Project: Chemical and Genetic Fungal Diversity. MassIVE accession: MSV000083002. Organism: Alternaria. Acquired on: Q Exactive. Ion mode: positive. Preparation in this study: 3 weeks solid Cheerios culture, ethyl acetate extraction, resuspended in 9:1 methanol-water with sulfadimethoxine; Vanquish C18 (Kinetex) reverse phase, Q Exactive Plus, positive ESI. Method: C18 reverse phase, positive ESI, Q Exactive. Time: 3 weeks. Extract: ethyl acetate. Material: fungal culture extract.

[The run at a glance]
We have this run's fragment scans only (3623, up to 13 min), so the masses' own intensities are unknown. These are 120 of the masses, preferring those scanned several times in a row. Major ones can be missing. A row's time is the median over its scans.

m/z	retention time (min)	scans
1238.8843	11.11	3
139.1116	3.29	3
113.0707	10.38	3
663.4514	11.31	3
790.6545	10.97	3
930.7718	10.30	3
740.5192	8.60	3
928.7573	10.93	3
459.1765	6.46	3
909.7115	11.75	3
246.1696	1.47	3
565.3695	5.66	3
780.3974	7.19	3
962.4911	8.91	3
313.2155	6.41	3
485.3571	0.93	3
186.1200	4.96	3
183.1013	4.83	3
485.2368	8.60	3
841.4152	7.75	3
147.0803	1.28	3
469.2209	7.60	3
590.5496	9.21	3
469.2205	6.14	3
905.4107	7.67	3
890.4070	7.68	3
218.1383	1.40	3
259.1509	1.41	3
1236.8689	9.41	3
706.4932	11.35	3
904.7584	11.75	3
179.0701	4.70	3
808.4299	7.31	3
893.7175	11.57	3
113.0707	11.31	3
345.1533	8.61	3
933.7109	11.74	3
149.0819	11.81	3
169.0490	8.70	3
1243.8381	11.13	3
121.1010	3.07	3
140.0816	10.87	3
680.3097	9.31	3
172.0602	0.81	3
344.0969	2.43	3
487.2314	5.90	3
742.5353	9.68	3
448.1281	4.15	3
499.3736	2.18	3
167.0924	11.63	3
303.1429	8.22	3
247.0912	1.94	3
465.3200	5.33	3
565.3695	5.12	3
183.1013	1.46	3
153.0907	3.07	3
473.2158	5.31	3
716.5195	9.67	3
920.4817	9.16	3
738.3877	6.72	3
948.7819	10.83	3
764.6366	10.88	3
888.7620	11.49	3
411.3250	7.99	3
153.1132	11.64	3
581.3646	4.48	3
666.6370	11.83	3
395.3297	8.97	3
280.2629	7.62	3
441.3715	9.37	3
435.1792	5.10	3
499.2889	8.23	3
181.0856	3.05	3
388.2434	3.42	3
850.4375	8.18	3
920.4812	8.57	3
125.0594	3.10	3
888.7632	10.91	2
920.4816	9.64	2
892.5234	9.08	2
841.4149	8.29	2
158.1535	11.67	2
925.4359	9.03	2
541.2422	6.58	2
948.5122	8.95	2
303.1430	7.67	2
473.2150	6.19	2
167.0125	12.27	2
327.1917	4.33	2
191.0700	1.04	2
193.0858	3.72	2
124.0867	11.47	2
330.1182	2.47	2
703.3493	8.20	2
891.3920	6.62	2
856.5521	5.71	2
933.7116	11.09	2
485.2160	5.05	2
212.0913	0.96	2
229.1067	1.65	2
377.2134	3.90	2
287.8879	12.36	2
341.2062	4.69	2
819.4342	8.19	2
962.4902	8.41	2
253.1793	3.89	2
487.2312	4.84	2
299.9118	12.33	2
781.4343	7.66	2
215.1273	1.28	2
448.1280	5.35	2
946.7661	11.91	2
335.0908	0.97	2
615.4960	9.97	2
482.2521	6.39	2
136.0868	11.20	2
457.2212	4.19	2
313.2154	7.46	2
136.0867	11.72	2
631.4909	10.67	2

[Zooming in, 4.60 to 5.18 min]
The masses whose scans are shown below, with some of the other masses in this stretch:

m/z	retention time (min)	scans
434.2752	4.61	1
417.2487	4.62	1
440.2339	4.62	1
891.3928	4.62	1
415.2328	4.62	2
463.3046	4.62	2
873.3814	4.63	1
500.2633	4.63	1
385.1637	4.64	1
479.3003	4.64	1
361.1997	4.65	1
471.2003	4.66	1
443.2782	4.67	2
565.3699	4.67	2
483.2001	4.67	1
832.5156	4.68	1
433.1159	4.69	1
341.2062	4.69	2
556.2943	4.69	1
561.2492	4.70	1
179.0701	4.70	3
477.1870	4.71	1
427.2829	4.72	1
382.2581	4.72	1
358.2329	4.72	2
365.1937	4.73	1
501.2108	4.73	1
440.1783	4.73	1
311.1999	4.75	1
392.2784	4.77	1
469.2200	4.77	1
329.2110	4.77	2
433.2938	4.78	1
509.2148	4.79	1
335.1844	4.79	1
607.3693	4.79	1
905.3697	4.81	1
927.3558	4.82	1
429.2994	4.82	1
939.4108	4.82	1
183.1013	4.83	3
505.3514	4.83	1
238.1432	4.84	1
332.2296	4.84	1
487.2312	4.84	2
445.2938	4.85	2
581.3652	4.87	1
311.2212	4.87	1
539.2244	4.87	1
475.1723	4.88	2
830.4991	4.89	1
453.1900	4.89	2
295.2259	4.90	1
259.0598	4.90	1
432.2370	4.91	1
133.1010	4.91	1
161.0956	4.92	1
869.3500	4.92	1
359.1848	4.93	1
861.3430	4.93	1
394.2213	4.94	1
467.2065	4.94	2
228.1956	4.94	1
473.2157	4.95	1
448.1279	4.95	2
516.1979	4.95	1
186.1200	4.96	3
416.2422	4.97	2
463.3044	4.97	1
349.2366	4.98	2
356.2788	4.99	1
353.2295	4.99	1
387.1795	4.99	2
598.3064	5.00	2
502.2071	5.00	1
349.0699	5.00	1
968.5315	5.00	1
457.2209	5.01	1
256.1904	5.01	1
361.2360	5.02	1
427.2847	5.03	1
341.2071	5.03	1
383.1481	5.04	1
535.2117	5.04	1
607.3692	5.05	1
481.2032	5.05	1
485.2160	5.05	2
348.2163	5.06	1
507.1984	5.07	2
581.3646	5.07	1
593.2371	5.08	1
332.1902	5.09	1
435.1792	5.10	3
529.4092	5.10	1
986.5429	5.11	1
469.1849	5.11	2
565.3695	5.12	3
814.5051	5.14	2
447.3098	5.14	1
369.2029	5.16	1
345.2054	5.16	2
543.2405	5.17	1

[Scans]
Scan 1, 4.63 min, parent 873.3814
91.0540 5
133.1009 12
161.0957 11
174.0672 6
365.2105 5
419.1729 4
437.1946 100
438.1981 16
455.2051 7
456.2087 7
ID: Possibly a dimer of the ion at 437.1946. Small ions: 133.1009 C10H13+, 91.0540 C7H7+.

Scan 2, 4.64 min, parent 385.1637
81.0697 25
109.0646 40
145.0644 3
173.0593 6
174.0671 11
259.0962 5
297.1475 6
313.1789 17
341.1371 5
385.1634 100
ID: The ion is C22H25O6+.
Assigned peaks:
  385.1634 precursor
  341.1371 C20H21O5+ (loss of C2H4O)
  313.1789 C20H25O3+ (loss of C2O3)
  297.1475 C19H21O3+ (loss of C3H4O3)
  259.0962 C15H15O4+ (loss of C7H10O2)
  174.0671 C11H10O2+•
  173.0593 C11H9O2+
  145.0644 C10H9O+
  109.0646 C7H9O+
  81.0697 C6H9+

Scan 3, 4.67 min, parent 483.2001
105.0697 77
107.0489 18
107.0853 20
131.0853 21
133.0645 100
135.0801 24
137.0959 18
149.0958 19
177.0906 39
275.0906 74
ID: The ion is C27H31O8+.
Assigned peaks:
  275.0906 C15H15O5+
  177.0906 C11H13O2+
  149.0958 C10H13O+
  137.0959 C9H13O+
  135.0801 C9H11O+
  133.0645 C9H9O+
  131.0853 C10H11+
  107.0853 C8H11+
  107.0489 C7H7O+
  105.0697 C8H9+

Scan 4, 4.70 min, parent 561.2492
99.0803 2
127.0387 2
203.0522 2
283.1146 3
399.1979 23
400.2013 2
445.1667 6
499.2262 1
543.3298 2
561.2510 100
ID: C24H42NaO13+; most likely C24H42O13 as [M+Na]+. No structure assigned.
Assigned peaks:
  561.2510 precursor
  445.1667 C18H30NaO11+ (loss of C6H12O2)
  399.1979 C18H32NaO8+ (loss of C6H10O5)
  283.1146 C12H20NaO6+
  203.0522 C6H12NaO6+
  127.0387 C6H7O3+
  99.0803 C6H11O+
Chance of each structure for C24H42O13 [M+Na]+:
  CCC(C)CC(=O)OC1C(CO)OC(OC2(CO)OC(CO)C(O)C2O)C(OC(=O)CC(C)CC)C1O: 0.09
  CCCCCC(=O)OC(C(=O)CCCCC)C1(OC2OC(CO)C(O)C(O)C2O)OC(CO)C(O)C1O: 0.04
  something else: 0.87

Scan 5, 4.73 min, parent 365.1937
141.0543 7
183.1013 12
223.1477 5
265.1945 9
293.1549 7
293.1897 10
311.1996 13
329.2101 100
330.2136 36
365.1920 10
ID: Best ion formula, uncertain: C20H29O6+. This scan alone may not settle the call. Some main peaks are unassigned, so the spectrum may be mixed.

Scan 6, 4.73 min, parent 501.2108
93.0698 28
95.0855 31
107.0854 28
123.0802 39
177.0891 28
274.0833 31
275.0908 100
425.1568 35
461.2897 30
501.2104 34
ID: Best ion formula, uncertain: C27H33O9+.
Assigned peaks:
  501.2104 precursor
  275.0908 C15H15O5+
  274.0833 C15H14O5+•
  123.0802 C8H11O+
  107.0854 C8H11+
  95.0855 C7H11+
  93.0698 C7H9+

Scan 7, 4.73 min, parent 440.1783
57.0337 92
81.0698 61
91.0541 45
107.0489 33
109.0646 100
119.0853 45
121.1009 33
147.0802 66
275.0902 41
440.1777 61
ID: Small ions: 121.1009 C9H13+, 119.0853 C9H11+, 109.0646 C7H9O+, 107.0489 C7H7O+, 91.0541 C7H7+, 81.0698 C6H9+, 57.0337 C3H5O+. Often a marker: 91.0541 (benzyl or tropylium); isomers are possible. Formula candidates: C21H27N3NaO6+, score 0.14.

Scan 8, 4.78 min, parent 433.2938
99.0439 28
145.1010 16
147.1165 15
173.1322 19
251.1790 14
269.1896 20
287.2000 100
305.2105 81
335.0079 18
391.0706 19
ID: The ion is C26H41O5+.
Assigned peaks:
  305.2105 C19H29O3+ (loss of C7H12O2)
  287.2000 C19H27O2+ (loss of C7H14O3)
  269.1896 C19H25O+ (loss of C7H16O4)
  173.1322 C13H17+
  147.1165 C11H15+
  145.1010 C11H13+
  99.0439 C5H7O2+

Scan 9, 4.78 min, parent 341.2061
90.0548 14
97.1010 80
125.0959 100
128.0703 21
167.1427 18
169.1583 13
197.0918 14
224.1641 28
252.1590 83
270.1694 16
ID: Best ion formula, uncertain: C17H29N2O5+.
Assigned peaks:
  270.1694 C14H24NO4+ (loss of C3H5NO)
  252.1590 C14H22NO3+ (loss of C3H7NO2)
  224.1641 C13H22NO2+ (loss of C4H7NO3)
  197.0918 C9H13N2O3+ (loss of C8H16O2)
  169.1583 C11H21O+ (loss of C6H8N2O4)
  167.1427 C11H19O+ (loss of C6H10N2O4)
  128.0703 C6H10NO2+
  125.0959 C8H13O+
  97.1010 C7H13+
  90.0548 C3H8NO2+

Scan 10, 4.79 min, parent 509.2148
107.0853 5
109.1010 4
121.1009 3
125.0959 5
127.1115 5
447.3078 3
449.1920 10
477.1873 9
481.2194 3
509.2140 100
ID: Precursor loses CO to 481.2194. Small ions: 127.1115 C8H15O+, 125.0959 C8H13O+, 121.1009 C9H13+, 109.1010 C8H13+, 107.0853 C8H11+. Formula candidates: C27H34NaO8+, score 0.08.

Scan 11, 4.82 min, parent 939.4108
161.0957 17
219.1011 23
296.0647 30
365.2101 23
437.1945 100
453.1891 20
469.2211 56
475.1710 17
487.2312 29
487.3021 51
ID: No confident match or formula.

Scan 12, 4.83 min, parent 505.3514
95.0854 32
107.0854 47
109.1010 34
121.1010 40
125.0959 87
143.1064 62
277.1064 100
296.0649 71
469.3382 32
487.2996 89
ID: The ion is C30H49O6+.
Assigned peaks:
  277.1064 C15H17O5+
  143.1064 C8H15O2+
  125.0959 C8H13O+
  121.1010 C9H13+
  109.1010 C8H13+
  107.0854 C8H11+
  95.0854 C7H11+

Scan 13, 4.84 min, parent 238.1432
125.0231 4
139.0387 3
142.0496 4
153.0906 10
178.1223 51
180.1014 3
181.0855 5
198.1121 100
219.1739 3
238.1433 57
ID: The ion is C13H20NO3+.
Assigned peaks:
  238.1433 precursor
  198.1121 C10H16NO3+ (loss of C3H4)
  181.0855 C10H13O3+ (loss of C3H7N)
  178.1223 C11H16NO+ (loss of C2H4O2)
  153.0906 C9H13O2+ (loss of C4H7NO)
  142.0496 C6H8NO3+ (loss of C7H12)

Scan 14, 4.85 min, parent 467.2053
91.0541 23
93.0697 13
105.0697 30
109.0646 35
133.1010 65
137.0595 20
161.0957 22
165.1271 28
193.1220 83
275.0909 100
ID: Best ion formula, uncertain: C27H31O7+.
Assigned peaks:
  275.0909 C15H15O5+ (loss of C12H16O2)
  193.1220 C12H17O2+
  165.1271 C11H17O+
  161.0957 C11H13O+
  137.0595 C8H9O2+
  133.1010 C10H13+
  109.0646 C7H9O+
  105.0697 C8H9+
  93.0697 C7H9+
  91.0541 C7H7+

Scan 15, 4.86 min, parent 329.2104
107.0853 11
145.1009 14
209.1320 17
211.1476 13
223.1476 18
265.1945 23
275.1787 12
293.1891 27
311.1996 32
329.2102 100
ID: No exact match. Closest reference: 5,9-dimethyltetracyclo[11.2.1.0,.0,]hexadecane-5,14-dicarboxylic acid, CC1(C(=O)O)CCCC2(C)C3CCC4CC3(CCC12)CC4C(=O)O ([M+H-H2O]+ 317.2111), shifted by +12.0000 (+C). Ion formula C21H29O3+. Treat the relationship as a lead only.
Assigned peaks:
  329.2102 precursor
  311.1996 C21H27O2+ (loss of H2O)
  293.1891 C21H25O+ (loss of 2 H2O)
  275.1787 C21H23+ (loss of 3 H2O)
  265.1945 C20H25+ (loss of CH2O2 + H2O)
  223.1476 C17H19+ (loss of C4H10O3)
  211.1476 C16H19+ (loss of C5H10O3)
  209.1320 C16H17+ (loss of C5H12O3)
  145.1009 C11H13+ (loss of C10H16O3)
  107.0853 C8H11+

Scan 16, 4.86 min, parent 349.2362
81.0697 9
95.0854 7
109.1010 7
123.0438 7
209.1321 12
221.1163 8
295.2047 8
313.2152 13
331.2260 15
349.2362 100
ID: The ion is C21H33O4+.
Assigned peaks:
  349.2362 precursor
  331.2260 C21H31O3+ (loss of H2O)
  313.2152 C21H29O2+ (loss of 2 H2O)
  295.2047 C21H27O+ (loss of 3 H2O)
  221.1163 C13H17O3+ (loss of C8H16O)
  123.0438 C7H7O2+
  109.1010 C8H13+
  95.0854 C7H11+
  81.0697 C6H9+

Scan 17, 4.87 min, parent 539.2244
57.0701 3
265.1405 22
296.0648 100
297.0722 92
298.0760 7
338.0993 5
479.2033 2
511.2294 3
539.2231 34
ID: C28H36NaO9+; most likely C28H36O9 as [M+Na]+. No structure assigned.
Assigned peaks:
  539.2231 precursor
  297.0722 C15H14NaO5+
  296.0648 C15H13NaO5+•
  265.1405 C13H22NaO4+

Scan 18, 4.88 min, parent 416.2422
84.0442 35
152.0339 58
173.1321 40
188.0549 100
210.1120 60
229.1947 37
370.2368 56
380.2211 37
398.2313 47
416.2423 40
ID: C24H34NO5+; most likely C24H33NO5 as [M+H]+. No structure assigned.
Assigned peaks:
  416.2423 precursor
  398.2313 C24H32NO4+ (loss of H2O)
  380.2211 C24H30NO3+ (loss of 2 H2O)
  370.2368 C23H32NO3+ (loss of CH2O2)
  229.1947 C17H25+ (loss of C7H9NO5)
  210.1120 C11H16NO3+
  188.0549 C7H10NO5+
  173.1321 C13H17+
  152.0339 C7H6NO3+
  84.0442 C4H6NO+

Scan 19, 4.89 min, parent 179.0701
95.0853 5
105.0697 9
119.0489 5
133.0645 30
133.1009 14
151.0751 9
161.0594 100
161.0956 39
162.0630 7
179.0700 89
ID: C10H11O3+; most likely C10H10O3 as [M+H]+. No structure assigned.
Assigned peaks:
  179.0700 precursor
  161.0594 C10H9O2+ (loss of H2O)
  151.0751 C9H11O2+ (loss of CO)
  133.0645 C9H9O+ (loss of CH2O2)
  119.0489 C8H7O+ (loss of C2H4O2)
  105.0697 C8H9+ (loss of C2H2O3)
  95.0853 C7H11+ (loss of C3O3)

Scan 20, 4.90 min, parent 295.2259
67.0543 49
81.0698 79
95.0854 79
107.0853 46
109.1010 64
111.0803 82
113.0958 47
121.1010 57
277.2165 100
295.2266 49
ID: The ion is C18H31O3+.
Assigned peaks:
  295.2266 precursor
  277.2165 C18H29O2+ (loss of H2O)
  121.1010 C9H13+ (loss of C9H18O3)
  113.0958 C7H13O+ (loss of C11H18O2)
  111.0803 C7H11O+ (loss of C11H20O2)
  109.1010 C8H13+ (loss of C10H18O3)
  107.0853 C8H11+ (loss of C10H20O3)
  95.0854 C7H11+
  81.0698 C6H9+
  67.0543 C5H7+

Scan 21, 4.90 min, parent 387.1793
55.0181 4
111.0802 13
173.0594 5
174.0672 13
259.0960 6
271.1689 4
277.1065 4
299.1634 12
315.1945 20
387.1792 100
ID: The ion is C22H27O6+.
Assigned peaks:
  387.1792 precursor
  315.1945 C20H27O3+ (loss of C2O3)
  299.1634 C19H23O3+ (loss of C3H4O3)
  277.1065 C15H17O5+ (loss of C7H10O)
  271.1689 C18H23O2+ (loss of C4H4O4)
  259.0960 C15H15O4+ (loss of C7H12O2)
  174.0672 C11H10O2+•
  173.0594 C11H9O2+
  111.0802 C7H11O+
  55.0181 C3H3O+

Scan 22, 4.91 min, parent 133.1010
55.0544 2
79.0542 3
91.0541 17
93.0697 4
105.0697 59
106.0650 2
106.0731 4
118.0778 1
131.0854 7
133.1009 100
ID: The ion is C10H13+.
Assigned peaks:
  133.1009 precursor
  105.0697 C8H9+ (loss of C2H4)
  93.0697 C7H9+ (loss of C3H4)
  91.0541 C7H7+ (loss of C3H6)
  79.0542 C6H7+ (loss of C4H6)

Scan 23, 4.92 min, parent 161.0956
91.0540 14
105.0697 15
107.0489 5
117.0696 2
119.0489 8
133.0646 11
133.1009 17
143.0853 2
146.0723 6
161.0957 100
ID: The ion is C11H13O+.
Assigned peaks:
  161.0957 precursor
  146.0723 C10H10O+•
  143.0853 C11H11+ (loss of H2O)
  133.1009 C10H13+ (loss of CO)
  133.0646 C9H9O+ (loss of C2H4)
  119.0489 C8H7O+ (loss of C3H6)
  117.0696 C9H9+ (loss of C2H4O)
  107.0489 C7H7O+ (loss of C4H6)
  105.0697 C8H9+ (loss of C3H4O)
  91.0540 C7H7+ (loss of C4H6O)

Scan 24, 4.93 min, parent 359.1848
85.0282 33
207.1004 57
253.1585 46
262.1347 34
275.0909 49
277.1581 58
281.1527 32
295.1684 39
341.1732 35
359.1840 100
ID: The ion is C21H27O5+.
Assigned peaks:
  359.1840 precursor
  341.1732 C21H25O4+ (loss of H2O)
  295.1684 C20H23O2+ (loss of CH2O2 + H2O)
  281.1527 C19H21O2+ (loss of C2H6O3)
  277.1581 C20H21O+
  275.0909 C15H15O5+ (loss of C6H12)
  262.1347 C19H18O+•
  253.1585 C18H21O+ (loss of C3H6O4)
  207.1004 C12H15O3+ (loss of C9H12O2)
  85.0282 C4H5O2+

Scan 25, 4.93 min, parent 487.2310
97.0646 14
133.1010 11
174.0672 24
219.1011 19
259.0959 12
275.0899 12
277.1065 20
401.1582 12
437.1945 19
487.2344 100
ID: The ion is C27H35O8+.
Assigned peaks:
  487.2344 precursor
  437.1945 C26H29O6+
  401.1582 C22H25O7+ (loss of C5H10O)
  277.1065 C15H17O5+
  275.0899 C15H15O5+
  259.0959 C15H15O4+
  219.1011 C13H15O3+
  174.0672 C11H10O2+•
  133.1010 C10H13+
  97.0646 C6H9O+

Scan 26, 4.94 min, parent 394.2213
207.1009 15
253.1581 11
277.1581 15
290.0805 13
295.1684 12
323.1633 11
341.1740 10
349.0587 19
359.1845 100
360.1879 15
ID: C21H32NO6+; most likely C21H28O6 as [M+NH4]+. No structure assigned.
Assigned peaks:
  359.1845 C21H27O5+ (loss of H2O + NH3)
  341.1740 C21H25O4+ (loss of 2 H2O + NH3)
  323.1633 C21H23O3+
  295.1684 C20H23O2+
  277.1581 C20H21O+
  253.1581 C18H21O+
  207.1009 C12H15O3+ (loss of C9H17NO3)

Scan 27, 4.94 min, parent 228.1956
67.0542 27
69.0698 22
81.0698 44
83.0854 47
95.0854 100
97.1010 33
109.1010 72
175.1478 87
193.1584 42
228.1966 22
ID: The ion is C13H26NO2+.
Assigned peaks:
  228.1966 precursor
  193.1584 C13H21O+ (loss of H2O + NH3)
  175.1478 C13H19+ (loss of 2 H2O + NH3)
  109.1010 C8H13+ (loss of C5H13NO2)
  97.1010 C7H13+ (loss of C6H13NO2)
  95.0854 C7H11+ (loss of C6H15NO2)
  83.0854 C6H11+ (loss of C7H15NO2)
  81.0698 C6H9+ (loss of C7H17NO2)
  69.0698 C5H9+ (loss of C8H17NO2)
  67.0542 C5H7+ (loss of C8H19NO2)

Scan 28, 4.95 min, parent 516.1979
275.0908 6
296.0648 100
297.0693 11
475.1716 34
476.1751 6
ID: Formula candidates: C23H35NO10P+, score 0.31.

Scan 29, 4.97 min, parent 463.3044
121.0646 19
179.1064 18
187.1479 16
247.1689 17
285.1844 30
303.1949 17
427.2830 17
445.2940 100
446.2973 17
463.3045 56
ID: The ion is C27H43O6+.
Assigned peaks:
  463.3045 precursor
  445.2940 C27H41O5+ (loss of H2O)
  427.2830 C27H39O4+ (loss of 2 H2O)
  303.1949 C19H27O3+ (loss of C8H16O3)
  285.1844 C19H25O2+ (loss of C8H18O4)
  247.1689 C16H23O2+
  187.1479 C14H19+
  179.1064 C11H15O2+
  121.0646 C8H9O+

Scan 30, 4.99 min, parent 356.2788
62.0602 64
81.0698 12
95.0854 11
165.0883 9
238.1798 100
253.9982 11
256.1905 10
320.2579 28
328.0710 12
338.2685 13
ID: C20H38NO4+; most likely C20H37NO4 as [M+H]+. No structure assigned. Likely class: Organonitrogen compounds.
Assigned peaks:
  338.2685 C20H36NO3+ (loss of H2O)
  320.2579 C20H34NO2+ (loss of 2 H2O)
  256.1905 C14H26NO3+ (loss of C6H12O)
  238.1798 C14H24NO2+ (loss of C6H14O2)
  95.0854 C7H11+
  81.0698 C6H9+
  62.0602 C2H8NO+

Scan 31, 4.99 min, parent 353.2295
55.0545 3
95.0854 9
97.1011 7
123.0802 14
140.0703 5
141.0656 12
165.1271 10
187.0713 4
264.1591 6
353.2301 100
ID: Best ion formula, uncertain: C18H34NaO5+.
Assigned peaks:
  353.2301 precursor
  165.1271 C11H17O+
  123.0802 C8H11O+
  97.1011 C7H13+
  95.0854 C7H11+
  55.0545 C4H7+

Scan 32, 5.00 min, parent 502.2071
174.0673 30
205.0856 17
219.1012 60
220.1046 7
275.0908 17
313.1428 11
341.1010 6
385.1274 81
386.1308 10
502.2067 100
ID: No annotation.

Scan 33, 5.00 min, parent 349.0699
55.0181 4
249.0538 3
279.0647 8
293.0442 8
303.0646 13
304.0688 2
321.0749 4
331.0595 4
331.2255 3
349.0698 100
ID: The ion is C20H13O6+.
Assigned peaks:
  349.0698 precursor
  331.0595 C20H11O5+ (loss of H2O)
  321.0749 C19H13O5+ (loss of CO)
  303.0646 C19H11O4+ (loss of CH2O2)
  293.0442 C17H9O5+ (loss of C3H4O)
  279.0647 C17H11O4+ (loss of C3H2O2)
  249.0538 C16H9O3+ (loss of C4H4O3)
  55.0181 C3H3O+

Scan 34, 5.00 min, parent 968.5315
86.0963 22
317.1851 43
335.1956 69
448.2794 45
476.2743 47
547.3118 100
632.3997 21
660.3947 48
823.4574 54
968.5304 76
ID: Small ions: 86.0963 C5H12N+. Often a marker: 86.0963 (leucine or isoleucine immonium); isomers are possible.

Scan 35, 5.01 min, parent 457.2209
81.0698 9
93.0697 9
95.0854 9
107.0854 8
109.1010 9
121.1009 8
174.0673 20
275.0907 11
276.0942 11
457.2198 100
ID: The ion is C26H33O7+. This scan alone may not settle the call.
Assigned peaks:
  457.2198 precursor
  275.0907 C15H15O5+ (loss of C11H18O2)
  174.0673 C11H10O2+•
  121.1009 C9H13+
  109.1010 C8H13+
  107.0854 C8H11+
  95.0854 C7H11+
  93.0697 C7H9+
  81.0698 C6H9+

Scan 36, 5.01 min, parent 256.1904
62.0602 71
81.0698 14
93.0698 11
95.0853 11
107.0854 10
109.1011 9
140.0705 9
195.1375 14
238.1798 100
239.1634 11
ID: Tentatively the lipid NAE 12:2;O (C14H25NO3, [M+H]+).
Assigned peaks:
  239.1634 C14H23O3+ (loss of NH3)
  238.1798 C14H24NO2+ (loss of H2O)
  195.1375 C12H19O2+ (loss of C2H7NO)
  140.0705 C7H10NO2+ (loss of C7H16O)
  109.1011 C8H13+ (loss of C6H13NO3)
  107.0854 C8H11+ (loss of C6H15NO3)
  95.0853 C7H11+ (loss of C7H15NO3)
  93.0698 C7H9+ (loss of C7H17NO3)
  81.0698 C6H9+ (loss of C8H17NO3)
  62.0602 C2H8NO+ (loss of C12H18O2)

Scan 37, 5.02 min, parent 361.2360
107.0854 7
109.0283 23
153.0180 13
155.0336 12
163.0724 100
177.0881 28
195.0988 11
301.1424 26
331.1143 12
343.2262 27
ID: The ion is C22H33O4+. Some main peaks are unassigned, so the spectrum may be mixed.

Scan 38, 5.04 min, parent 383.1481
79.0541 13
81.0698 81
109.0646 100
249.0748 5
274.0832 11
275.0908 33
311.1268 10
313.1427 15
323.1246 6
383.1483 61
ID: Best ion formula, uncertain: C22H23O6+. This spectrum alone may not be enough to confirm it.
Assigned peaks:
  383.1483 precursor
  313.1427 C19H21O4+ (loss of C3H2O2)
  311.1268 C19H19O4+ (loss of C3H4O2)
  275.0908 C15H15O5+ (loss of C7H8O)
  274.0832 C15H14O5+•
  249.0748 C13H13O5+ (loss of C9H10O)
  109.0646 C7H9O+
  81.0698 C6H9+
  79.0541 C6H7+

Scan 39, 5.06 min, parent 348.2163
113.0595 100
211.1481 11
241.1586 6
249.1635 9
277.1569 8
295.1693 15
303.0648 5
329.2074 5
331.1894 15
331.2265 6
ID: C20H30NO4+; most likely C20H26O4 as [M+NH4]+. No structure assigned.
Assigned peaks:
  331.1894 C20H27O4+ (loss of NH3)
  295.1693 C20H23O2+ (loss of 2 H2O + NH3)
  249.1635 C19H21+
  241.1586 C17H21O+ (loss of C3H9NO3)
  211.1481 C16H19+ (loss of C4H11NO4)
  113.0595 C6H9O2+

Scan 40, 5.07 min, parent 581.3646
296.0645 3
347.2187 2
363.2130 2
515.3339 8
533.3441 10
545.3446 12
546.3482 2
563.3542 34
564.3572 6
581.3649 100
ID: C30H54NaO9+; most likely C30H54O9 as [M+Na]+. No structure assigned.
Assigned peaks:
  581.3649 precursor
  563.3542 C30H52NaO8+ (loss of H2O)
  533.3441 C29H50NaO7+ (loss of CH4O2)
  363.2130 C19H32NaO5+
  347.2187 C19H32NaO4+

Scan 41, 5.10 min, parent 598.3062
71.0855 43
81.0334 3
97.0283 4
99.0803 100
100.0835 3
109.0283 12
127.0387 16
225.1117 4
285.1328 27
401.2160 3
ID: C26H48NO14+; most likely C26H44O14 as [M+NH4]+. No structure assigned.
Assigned peaks:
  285.1328 C14H21O6+
  225.1117 C12H17O4+
  127.0387 C6H7O3+
  109.0283 C6H5O2+
  99.0803 C6H11O+
  71.0855 C5H11+

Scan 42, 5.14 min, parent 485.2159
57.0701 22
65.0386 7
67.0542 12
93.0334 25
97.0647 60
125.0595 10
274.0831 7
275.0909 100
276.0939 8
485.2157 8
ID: Best ion formula, uncertain: C27H33O8+.
Assigned peaks:
  485.2157 precursor
  275.0909 C15H15O5+
  125.0595 C7H9O2+
  97.0647 C6H9O+
  93.0334 C6H5O+
  67.0542 C5H7+
  65.0386 C5H5+
  57.0701 C4H9+

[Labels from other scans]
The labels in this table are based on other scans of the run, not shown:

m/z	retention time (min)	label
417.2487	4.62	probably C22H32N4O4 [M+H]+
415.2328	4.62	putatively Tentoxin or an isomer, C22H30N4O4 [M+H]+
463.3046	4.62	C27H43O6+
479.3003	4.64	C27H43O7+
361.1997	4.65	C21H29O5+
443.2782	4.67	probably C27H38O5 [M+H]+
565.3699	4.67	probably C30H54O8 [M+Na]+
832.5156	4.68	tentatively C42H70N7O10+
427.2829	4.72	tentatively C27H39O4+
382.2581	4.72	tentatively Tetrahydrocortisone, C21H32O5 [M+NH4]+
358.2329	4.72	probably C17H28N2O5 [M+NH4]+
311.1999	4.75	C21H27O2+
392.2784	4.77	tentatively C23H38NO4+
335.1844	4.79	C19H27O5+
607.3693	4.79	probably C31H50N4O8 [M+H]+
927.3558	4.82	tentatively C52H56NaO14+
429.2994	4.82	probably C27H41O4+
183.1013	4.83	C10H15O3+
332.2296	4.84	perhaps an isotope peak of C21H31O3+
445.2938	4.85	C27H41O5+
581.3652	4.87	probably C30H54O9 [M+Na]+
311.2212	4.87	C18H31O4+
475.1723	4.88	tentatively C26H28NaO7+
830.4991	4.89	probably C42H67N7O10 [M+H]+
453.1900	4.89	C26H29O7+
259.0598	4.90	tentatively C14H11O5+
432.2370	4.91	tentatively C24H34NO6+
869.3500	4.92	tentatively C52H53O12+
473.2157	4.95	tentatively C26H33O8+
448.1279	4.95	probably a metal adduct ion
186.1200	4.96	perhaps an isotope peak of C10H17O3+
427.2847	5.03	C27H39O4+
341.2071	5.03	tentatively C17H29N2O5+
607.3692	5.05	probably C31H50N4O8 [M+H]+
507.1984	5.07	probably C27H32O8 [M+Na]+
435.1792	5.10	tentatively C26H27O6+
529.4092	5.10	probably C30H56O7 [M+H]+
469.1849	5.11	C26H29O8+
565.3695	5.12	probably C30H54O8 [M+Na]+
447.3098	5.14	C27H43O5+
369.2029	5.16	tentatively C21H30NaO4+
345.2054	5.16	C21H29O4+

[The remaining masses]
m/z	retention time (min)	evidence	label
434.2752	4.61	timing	probably [M+NH4]+ of the molecule that gives 417.2487 (C22H32N4O4)
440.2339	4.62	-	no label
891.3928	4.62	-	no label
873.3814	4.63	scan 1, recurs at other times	no label (perhaps background, or a peak's tail)
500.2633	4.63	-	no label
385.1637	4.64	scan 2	C22H25O6+
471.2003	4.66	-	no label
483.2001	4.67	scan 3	C27H31O8+
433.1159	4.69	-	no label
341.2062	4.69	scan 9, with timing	probably [M+H]+ of the molecule that gives 358.2329 (C17H28N2O5)
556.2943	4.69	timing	probably [M+NH4]+ of the molecule that gives 561.2492 (C24H42O13)
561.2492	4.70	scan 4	probably C24H42O13 [M+Na]+
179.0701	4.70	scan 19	probably C10H10O3 [M+H]+
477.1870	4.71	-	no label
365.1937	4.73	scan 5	tentatively C20H29O6+ (the spectrum may be mixed)
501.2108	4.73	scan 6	tentatively C27H33O9+
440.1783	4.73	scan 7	no label
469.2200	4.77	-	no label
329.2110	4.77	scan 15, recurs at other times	C21H29O3+ (perhaps background, or a peak's tail)
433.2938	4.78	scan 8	C26H41O5+
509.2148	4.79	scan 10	no label
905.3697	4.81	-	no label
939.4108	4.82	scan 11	no label
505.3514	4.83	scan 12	C30H49O6+
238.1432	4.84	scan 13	C13H20NO3+
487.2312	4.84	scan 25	C27H35O8+
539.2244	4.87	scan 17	probably C28H36O9 [M+Na]+
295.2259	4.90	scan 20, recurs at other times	C18H31O3+ (perhaps background, or a peak's tail)
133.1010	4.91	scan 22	C10H13+
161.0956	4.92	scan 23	C11H13O+
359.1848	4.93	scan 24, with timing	probably [M+H-H2O]+ of the molecule that gives 394.2213 (C21H28O6)
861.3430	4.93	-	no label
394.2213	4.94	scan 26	probably C21H28O6 [M+NH4]+
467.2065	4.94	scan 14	tentatively C27H31O7+
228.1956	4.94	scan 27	C13H26NO2+
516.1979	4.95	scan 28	no label
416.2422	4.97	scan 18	probably C24H33NO5 [M+H]+
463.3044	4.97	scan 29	C27H43O6+
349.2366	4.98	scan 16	C21H33O4+
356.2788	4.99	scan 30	probably C20H37NO4 [M+H]+
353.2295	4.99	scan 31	tentatively C18H34NaO5+
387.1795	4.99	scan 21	C22H27O6+
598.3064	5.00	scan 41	probably C26H44O14 [M+NH4]+
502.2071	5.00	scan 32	no label
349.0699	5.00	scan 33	C20H13O6+
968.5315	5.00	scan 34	no label
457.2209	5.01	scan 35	probably C26H33O7+
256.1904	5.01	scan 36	tentatively NAE 12:2;O, C14H25NO3 [M+H]+
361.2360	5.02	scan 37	probably C22H33O4+ (the spectrum may be mixed)
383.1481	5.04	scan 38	tentatively C22H23O6+
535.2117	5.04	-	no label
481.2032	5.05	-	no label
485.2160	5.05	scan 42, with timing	probably [M+H]+ of the molecule that gives 507.1984 (C27H32O8)
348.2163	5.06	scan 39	probably C20H26O4 [M+NH4]+
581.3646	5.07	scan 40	probably C30H54O9 [M+Na]+
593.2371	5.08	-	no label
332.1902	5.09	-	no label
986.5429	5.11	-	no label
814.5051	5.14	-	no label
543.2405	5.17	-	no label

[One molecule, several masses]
- At 4.62 min, 2 masses probably come from one molecule, C22H32N4O4: 417.2487 [M+H]+ and 434.2752 [M+NH4]+.
- At 4.70 min, 2 masses probably come from one molecule, C24H42O13: 561.2492 [M+Na]+ and 556.2943 [M+NH4]+.
- At 4.72 min, 2 masses probably come from one molecule, C17H28N2O5: 358.2329 [M+NH4]+ and 341.2062 [M+H]+.
- At 4.94 min, 2 masses probably come from one molecule, C21H28O6: 394.2213 [M+NH4]+ and 359.1848 [M+H-H2O]+.
- At 5.07 min, 2 masses probably come from one molecule, C27H32O8: 507.1984 [M+Na]+ and 485.2160 [M+H]+.